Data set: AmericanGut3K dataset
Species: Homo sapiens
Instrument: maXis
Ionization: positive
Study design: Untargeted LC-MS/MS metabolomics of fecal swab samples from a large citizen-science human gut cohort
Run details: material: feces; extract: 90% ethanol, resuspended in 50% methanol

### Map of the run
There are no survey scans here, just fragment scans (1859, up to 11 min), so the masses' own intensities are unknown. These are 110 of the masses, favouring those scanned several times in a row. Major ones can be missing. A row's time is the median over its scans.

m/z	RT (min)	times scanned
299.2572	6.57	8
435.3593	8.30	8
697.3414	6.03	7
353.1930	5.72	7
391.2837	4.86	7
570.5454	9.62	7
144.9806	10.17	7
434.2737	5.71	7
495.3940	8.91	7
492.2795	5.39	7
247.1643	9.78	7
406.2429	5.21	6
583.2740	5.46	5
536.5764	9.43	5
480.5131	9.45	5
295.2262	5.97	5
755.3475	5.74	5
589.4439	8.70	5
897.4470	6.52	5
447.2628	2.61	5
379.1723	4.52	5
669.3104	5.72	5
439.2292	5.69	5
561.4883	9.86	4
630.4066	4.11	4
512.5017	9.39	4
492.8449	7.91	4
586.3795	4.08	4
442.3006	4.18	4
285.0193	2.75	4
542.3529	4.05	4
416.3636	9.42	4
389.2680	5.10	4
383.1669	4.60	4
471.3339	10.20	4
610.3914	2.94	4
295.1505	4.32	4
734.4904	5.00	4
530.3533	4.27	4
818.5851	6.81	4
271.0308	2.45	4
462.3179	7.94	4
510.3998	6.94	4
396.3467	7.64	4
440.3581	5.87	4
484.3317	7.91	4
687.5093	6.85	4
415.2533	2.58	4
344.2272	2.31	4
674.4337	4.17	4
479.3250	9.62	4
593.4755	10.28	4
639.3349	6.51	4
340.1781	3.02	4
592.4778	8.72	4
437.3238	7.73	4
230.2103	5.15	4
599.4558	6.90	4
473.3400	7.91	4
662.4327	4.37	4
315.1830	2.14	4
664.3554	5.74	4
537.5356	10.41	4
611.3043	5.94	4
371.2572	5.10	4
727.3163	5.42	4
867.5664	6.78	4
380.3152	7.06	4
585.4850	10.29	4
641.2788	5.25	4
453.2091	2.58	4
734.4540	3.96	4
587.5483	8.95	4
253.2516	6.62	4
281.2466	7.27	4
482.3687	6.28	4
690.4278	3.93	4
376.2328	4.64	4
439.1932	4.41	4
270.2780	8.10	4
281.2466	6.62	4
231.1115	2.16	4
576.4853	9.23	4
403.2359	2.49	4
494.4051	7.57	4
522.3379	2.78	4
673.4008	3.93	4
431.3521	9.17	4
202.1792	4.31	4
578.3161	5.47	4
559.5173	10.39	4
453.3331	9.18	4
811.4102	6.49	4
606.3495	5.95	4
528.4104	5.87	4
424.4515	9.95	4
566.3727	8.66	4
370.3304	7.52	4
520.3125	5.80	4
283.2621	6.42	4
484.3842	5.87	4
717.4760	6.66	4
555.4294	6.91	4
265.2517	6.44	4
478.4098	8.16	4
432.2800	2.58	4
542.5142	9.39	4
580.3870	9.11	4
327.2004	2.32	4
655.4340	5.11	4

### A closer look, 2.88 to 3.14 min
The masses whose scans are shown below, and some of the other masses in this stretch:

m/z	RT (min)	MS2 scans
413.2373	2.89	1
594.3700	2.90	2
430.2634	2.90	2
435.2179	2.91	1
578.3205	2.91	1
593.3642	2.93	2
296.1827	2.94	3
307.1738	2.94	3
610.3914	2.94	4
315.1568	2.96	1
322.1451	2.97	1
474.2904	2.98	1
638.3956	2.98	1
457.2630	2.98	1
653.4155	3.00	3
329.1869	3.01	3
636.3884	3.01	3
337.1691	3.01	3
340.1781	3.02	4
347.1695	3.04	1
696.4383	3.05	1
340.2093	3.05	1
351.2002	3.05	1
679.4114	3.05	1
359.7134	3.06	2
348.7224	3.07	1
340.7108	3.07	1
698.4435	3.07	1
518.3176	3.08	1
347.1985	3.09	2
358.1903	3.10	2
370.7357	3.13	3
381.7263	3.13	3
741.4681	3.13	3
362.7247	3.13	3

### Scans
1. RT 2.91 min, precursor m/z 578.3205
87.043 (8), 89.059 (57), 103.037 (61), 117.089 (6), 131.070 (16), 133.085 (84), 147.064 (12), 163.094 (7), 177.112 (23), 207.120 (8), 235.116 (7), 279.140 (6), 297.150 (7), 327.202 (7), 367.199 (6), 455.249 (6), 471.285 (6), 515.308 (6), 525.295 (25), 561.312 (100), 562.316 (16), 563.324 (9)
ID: Low-mass fragments fit 133.085 C6H13O3+, 131.070 C6H11O3+, 103.037 C4H7O3+, 89.059 C4H9O2+, 87.043 C4H7O2+. Often a marker: 133.085 (polyethylene glycol unit), 89.059 (polyethylene glycol unit); isomers are possible.

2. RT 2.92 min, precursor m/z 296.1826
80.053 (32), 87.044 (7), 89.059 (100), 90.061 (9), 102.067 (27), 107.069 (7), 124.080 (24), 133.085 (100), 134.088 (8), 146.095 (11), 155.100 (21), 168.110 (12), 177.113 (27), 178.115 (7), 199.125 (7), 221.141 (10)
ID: Low-mass fragments fit 133.085 C6H13O3+, 107.069 C4H11O3+, 89.059 C4H9O2+, 87.044 C4H7O2+. Often a marker: 133.085 (polyethylene glycol unit), 89.059 (polyethylene glycol unit); isomers are possible.

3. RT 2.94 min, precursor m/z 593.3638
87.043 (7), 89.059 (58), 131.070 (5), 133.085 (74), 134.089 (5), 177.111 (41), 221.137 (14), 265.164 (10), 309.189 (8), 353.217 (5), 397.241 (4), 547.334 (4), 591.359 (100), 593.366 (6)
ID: Low-mass fragments fit 89.059 C4H9O2+, 87.043 C4H7O2+. Often a marker: 89.059 (polyethylene glycol unit); isomers are possible.

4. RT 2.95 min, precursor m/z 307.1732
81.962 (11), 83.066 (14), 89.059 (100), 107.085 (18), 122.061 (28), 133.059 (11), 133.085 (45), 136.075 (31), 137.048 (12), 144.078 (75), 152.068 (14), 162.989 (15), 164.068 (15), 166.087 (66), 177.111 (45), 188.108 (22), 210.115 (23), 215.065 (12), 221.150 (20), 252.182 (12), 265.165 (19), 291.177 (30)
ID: Low-mass fragments fit 133.085 C6H13O3+, 107.085 C8H11+, 89.059 C4H9O2+. Often a marker: 133.085 (polyethylene glycol unit), 89.059 (polyethylene glycol unit); isomers are possible.

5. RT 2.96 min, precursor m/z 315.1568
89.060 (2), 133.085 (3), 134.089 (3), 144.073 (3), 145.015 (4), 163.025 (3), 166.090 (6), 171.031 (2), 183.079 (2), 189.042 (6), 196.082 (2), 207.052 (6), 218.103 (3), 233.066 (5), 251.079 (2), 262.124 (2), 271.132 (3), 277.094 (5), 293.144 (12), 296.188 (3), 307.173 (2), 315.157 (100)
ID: Best ion formula, uncertain: C19H23O4+. This scan alone may not settle the call.

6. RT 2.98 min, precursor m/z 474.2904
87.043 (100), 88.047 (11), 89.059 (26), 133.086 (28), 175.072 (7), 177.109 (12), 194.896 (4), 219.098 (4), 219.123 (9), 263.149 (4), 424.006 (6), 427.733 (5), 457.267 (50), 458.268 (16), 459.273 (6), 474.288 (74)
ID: Best ion formula, uncertain: C20H44NO11+. This ion alone may not settle the call.
Peak formulas, by exact mass: 474.288: precursor; 219.098: C13H15O3+; 89.059: C4H9O2+; 87.043: C4H7O2+

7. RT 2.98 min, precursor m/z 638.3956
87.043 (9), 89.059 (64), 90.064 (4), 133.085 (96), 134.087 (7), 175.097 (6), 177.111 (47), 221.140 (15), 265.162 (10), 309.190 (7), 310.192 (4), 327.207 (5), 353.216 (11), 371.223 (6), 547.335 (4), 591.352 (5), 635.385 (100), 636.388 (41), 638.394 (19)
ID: Ion C27H60NO15+, likely [M+NH4]+ of C27H56O15; structure open. Likely class: Organooxygen compounds.
Peak formulas, by exact mass: 591.352: C26H55O14+ (CH5NO lost); 371.223: C16H35O9+; 327.207: C25H27+; 309.190: C14H29O7+; 265.162: C12H25O6+; 221.140: C13H19NO2+•; 133.085: C6H13O3+; 89.059: C4H9O2+; 87.043: C4H7O2+
Chance of each structure for C27H56O15 [M+NH4]+: 6% OCCOCCOCCOCCOCCOCCOCCOCCOCCOCCOCCOCCOCCOCO (in silico); 5% OCCOCCOCCOCCOCCOCCOCCOCCOCCOCCOCCOCCOCC(O)CO (in silico); 89% something else

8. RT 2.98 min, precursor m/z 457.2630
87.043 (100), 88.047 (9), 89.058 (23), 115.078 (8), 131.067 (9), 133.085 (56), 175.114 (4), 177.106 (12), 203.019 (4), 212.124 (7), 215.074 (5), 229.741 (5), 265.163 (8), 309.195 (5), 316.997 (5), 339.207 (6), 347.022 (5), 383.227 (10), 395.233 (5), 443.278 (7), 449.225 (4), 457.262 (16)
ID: Composition C20H41O11+; not identified further. This scan alone may not settle the call.
Peak formulas, by exact mass: 457.262: precursor; 383.227: C17H35O9+ (C3H6O2 lost); 265.163: C12H25O6+; 215.074: C6H15O8+; 133.085: C6H13O3+; 89.058: C4H9O2+; 87.043: C4H7O2+

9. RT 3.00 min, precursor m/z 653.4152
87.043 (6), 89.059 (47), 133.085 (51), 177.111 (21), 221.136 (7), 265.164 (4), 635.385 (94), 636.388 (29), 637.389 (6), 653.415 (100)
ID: Low-mass fragments fit 89.059 C4H9O2+, 87.043 C4H7O2+. Often a marker: 89.059 (polyethylene glycol unit); isomers are possible.

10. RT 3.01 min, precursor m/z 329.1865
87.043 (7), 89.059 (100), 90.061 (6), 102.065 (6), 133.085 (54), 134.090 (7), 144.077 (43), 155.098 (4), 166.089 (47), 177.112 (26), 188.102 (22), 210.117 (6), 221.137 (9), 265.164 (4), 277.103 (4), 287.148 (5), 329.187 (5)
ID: Best ion formula, uncertain: C19H25N2O3+. This scan alone may not settle the call.
Peak formulas, by exact mass: 329.187: precursor; 87.043: C4H7O2+

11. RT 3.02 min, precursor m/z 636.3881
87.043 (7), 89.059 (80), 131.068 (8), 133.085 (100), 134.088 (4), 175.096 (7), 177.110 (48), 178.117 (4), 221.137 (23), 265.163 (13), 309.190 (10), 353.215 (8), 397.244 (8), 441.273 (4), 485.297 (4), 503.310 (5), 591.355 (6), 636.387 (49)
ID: Low-mass fragments fit 133.085 C6H13O3+, 89.059 C4H9O2+, 87.043 C4H7O2+. Often a marker: 133.085 (polyethylene glycol unit), 89.059 (polyethylene glycol unit); isomers are possible.

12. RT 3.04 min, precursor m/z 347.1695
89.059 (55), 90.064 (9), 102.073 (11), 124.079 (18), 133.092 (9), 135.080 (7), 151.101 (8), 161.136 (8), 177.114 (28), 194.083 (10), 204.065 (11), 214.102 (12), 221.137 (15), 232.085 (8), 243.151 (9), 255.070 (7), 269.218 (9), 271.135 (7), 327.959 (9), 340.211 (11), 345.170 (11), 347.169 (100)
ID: Low-mass fragments fit 135.080 C9H11O+, 89.059 C4H9O2+. Often a marker: 89.059 (polyethylene glycol unit); isomers are possible.

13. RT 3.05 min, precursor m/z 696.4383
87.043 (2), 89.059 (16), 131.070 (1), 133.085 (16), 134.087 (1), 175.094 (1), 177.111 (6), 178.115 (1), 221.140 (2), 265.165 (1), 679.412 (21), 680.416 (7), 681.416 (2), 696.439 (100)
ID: Tentative formulas, best first: C36H62N3O10+ 0.17. Low-mass fragments fit 131.070 C6H11O3+, 89.059 C4H9O2+, 87.043 C4H7O2+. Often a marker: 89.059 (polyethylene glycol unit); isomers are possible.

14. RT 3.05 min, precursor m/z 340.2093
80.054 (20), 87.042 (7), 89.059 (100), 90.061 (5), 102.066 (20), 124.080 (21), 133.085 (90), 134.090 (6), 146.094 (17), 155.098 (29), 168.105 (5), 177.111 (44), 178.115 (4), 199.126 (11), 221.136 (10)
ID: Low-mass fragments fit 133.085 C6H13O3+, 89.059 C4H9O2+, 87.042 C4H7O2+. Often a marker: 133.085 (polyethylene glycol unit), 89.059 (polyethylene glycol unit); isomers are possible.

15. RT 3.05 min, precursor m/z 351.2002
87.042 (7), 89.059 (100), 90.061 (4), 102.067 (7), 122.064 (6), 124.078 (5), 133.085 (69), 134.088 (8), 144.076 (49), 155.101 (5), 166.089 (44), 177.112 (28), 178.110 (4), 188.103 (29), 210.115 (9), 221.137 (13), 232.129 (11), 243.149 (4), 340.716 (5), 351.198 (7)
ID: Best ion formula, uncertain: C16H31O8+. This scan alone may not settle the call.
Peak formulas, by exact mass: 351.198: precursor; 221.137: C10H21O5+; 133.085: C6H13O3+; 89.059: C4H9O2+; 87.042: C4H7O2+

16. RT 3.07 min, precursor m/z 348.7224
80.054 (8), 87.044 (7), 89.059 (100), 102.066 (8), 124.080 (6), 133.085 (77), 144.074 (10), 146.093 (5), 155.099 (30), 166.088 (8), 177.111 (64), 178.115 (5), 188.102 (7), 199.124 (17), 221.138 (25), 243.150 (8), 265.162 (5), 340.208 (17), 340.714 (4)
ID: Low-mass fragments fit 133.085 C6H13O3+, 89.059 C4H9O2+, 87.044 C4H7O2+. Often a marker: 133.085 (polyethylene glycol unit), 89.059 (polyethylene glycol unit); isomers are possible.

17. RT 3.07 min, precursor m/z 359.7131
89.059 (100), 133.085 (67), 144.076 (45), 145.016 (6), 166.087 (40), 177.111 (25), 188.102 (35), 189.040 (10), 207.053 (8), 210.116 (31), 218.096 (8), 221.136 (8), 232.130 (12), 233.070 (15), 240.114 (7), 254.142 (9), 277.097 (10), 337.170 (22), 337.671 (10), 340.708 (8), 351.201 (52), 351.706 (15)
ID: Low-mass fragments fit 133.085 C6H13O3+, 89.059 C4H9O2+. Often a marker: 133.085 (polyethylene glycol unit), 89.059 (polyethylene glycol unit); isomers are possible.

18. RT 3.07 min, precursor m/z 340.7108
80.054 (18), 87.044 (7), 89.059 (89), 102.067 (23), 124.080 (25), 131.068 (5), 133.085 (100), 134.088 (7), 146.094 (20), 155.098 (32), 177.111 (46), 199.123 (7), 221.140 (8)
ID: Low-mass fragments fit 89.059 C4H9O2+, 87.044 C4H7O2+. Often a marker: 89.059 (polyethylene glycol unit); isomers are possible.

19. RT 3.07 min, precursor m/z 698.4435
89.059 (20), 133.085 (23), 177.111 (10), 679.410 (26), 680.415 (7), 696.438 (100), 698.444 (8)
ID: [M+NH4]+ of C30H62O16; best candidate, uncertain: HO-PEG15-OH, OCCOCCOCCOCCOCCOCCOCCOCCOCCOCCOCCOCCOCCOCCOCCO. The selected precursor is its M+2 isotope peak.

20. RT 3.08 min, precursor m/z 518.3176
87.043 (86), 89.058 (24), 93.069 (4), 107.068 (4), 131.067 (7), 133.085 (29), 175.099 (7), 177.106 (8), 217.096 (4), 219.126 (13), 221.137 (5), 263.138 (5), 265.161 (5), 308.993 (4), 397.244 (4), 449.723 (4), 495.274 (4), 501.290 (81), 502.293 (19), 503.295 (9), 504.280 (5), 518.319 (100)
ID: Low-mass fragments fit 89.058 C4H9O2+, 87.043 C4H7O2+. Often a marker: 89.058 (polyethylene glycol unit); isomers are possible.

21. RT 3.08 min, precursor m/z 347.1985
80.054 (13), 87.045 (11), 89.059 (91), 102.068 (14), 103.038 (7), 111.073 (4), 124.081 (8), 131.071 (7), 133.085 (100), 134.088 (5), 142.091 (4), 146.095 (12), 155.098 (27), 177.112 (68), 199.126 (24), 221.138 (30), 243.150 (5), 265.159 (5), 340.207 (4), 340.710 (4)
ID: Likely magnesium adduct ion: MgC18H31N2OS+.

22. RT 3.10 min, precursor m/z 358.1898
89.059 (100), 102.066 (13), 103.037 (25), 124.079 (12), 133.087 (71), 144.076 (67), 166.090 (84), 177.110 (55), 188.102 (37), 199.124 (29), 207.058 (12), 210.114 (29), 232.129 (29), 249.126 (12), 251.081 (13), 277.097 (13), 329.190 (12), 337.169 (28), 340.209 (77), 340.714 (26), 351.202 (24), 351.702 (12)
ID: Low-mass fragments fit 103.037 C4H7O3+, 89.059 C4H9O2+. Often a marker: 89.059 (polyethylene glycol unit); isomers are possible.

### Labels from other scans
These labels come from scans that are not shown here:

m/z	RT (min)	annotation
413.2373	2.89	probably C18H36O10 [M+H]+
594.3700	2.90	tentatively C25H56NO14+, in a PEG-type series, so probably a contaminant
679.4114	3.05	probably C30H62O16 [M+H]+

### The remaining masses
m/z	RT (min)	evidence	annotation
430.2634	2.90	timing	probably [M+NH4]+ of the molecule that gives 413.2373 (C18H36O10)
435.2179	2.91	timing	probably [M+Na]+ of the molecule that gives 413.2373 (C18H36O10)
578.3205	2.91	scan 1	unknown
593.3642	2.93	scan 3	unknown
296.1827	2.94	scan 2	unknown
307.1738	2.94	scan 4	unknown
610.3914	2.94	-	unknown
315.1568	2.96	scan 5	tentatively C19H23O4+
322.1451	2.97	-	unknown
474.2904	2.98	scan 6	tentatively C20H44NO11+
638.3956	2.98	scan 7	probably C27H56O15 [M+NH4]+, in a PEG-type series, so probably a contaminant
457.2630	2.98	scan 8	probably C20H41O11+
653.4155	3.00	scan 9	unknown
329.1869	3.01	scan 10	tentatively C19H25N2O3+
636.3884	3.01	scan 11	unknown
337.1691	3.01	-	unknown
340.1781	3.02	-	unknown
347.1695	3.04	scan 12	unknown
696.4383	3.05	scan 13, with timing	probably [M+NH4]+ of the molecule that gives 679.4114 (C30H62O16)
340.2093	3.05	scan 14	unknown
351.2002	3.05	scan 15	tentatively C16H31O8+
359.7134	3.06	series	likely an ethoxylated polymer, one of a series 44.026 Da apart in neutral mass
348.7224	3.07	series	likely an ethoxylated polymer, one of a series 44.026 Da apart in neutral mass
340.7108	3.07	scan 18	unknown
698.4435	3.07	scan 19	perhaps an isotope peak of C30H66NO16+
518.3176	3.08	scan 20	unknown
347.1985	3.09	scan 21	probably a magnesium adduct ion
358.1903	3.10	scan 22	unknown
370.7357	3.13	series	likely an ethoxylated polymer, one of a series 44.026 Da apart in neutral mass
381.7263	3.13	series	likely an ethoxylated polymer, one of a series 44.026 Da apart in neutral mass
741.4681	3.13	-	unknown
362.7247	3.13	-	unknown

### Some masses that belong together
- At 2.89 min, 3 masses probably come from one molecule, C18H36O10: 413.2373 [M+H]+, 435.2179 [M+Na]+ and 430.2634 [M+NH4]+.
- At 3.05 min, 2 masses probably come from one molecule, C30H62O16: 679.4114 [M+H]+ and 696.4383 [M+NH4]+.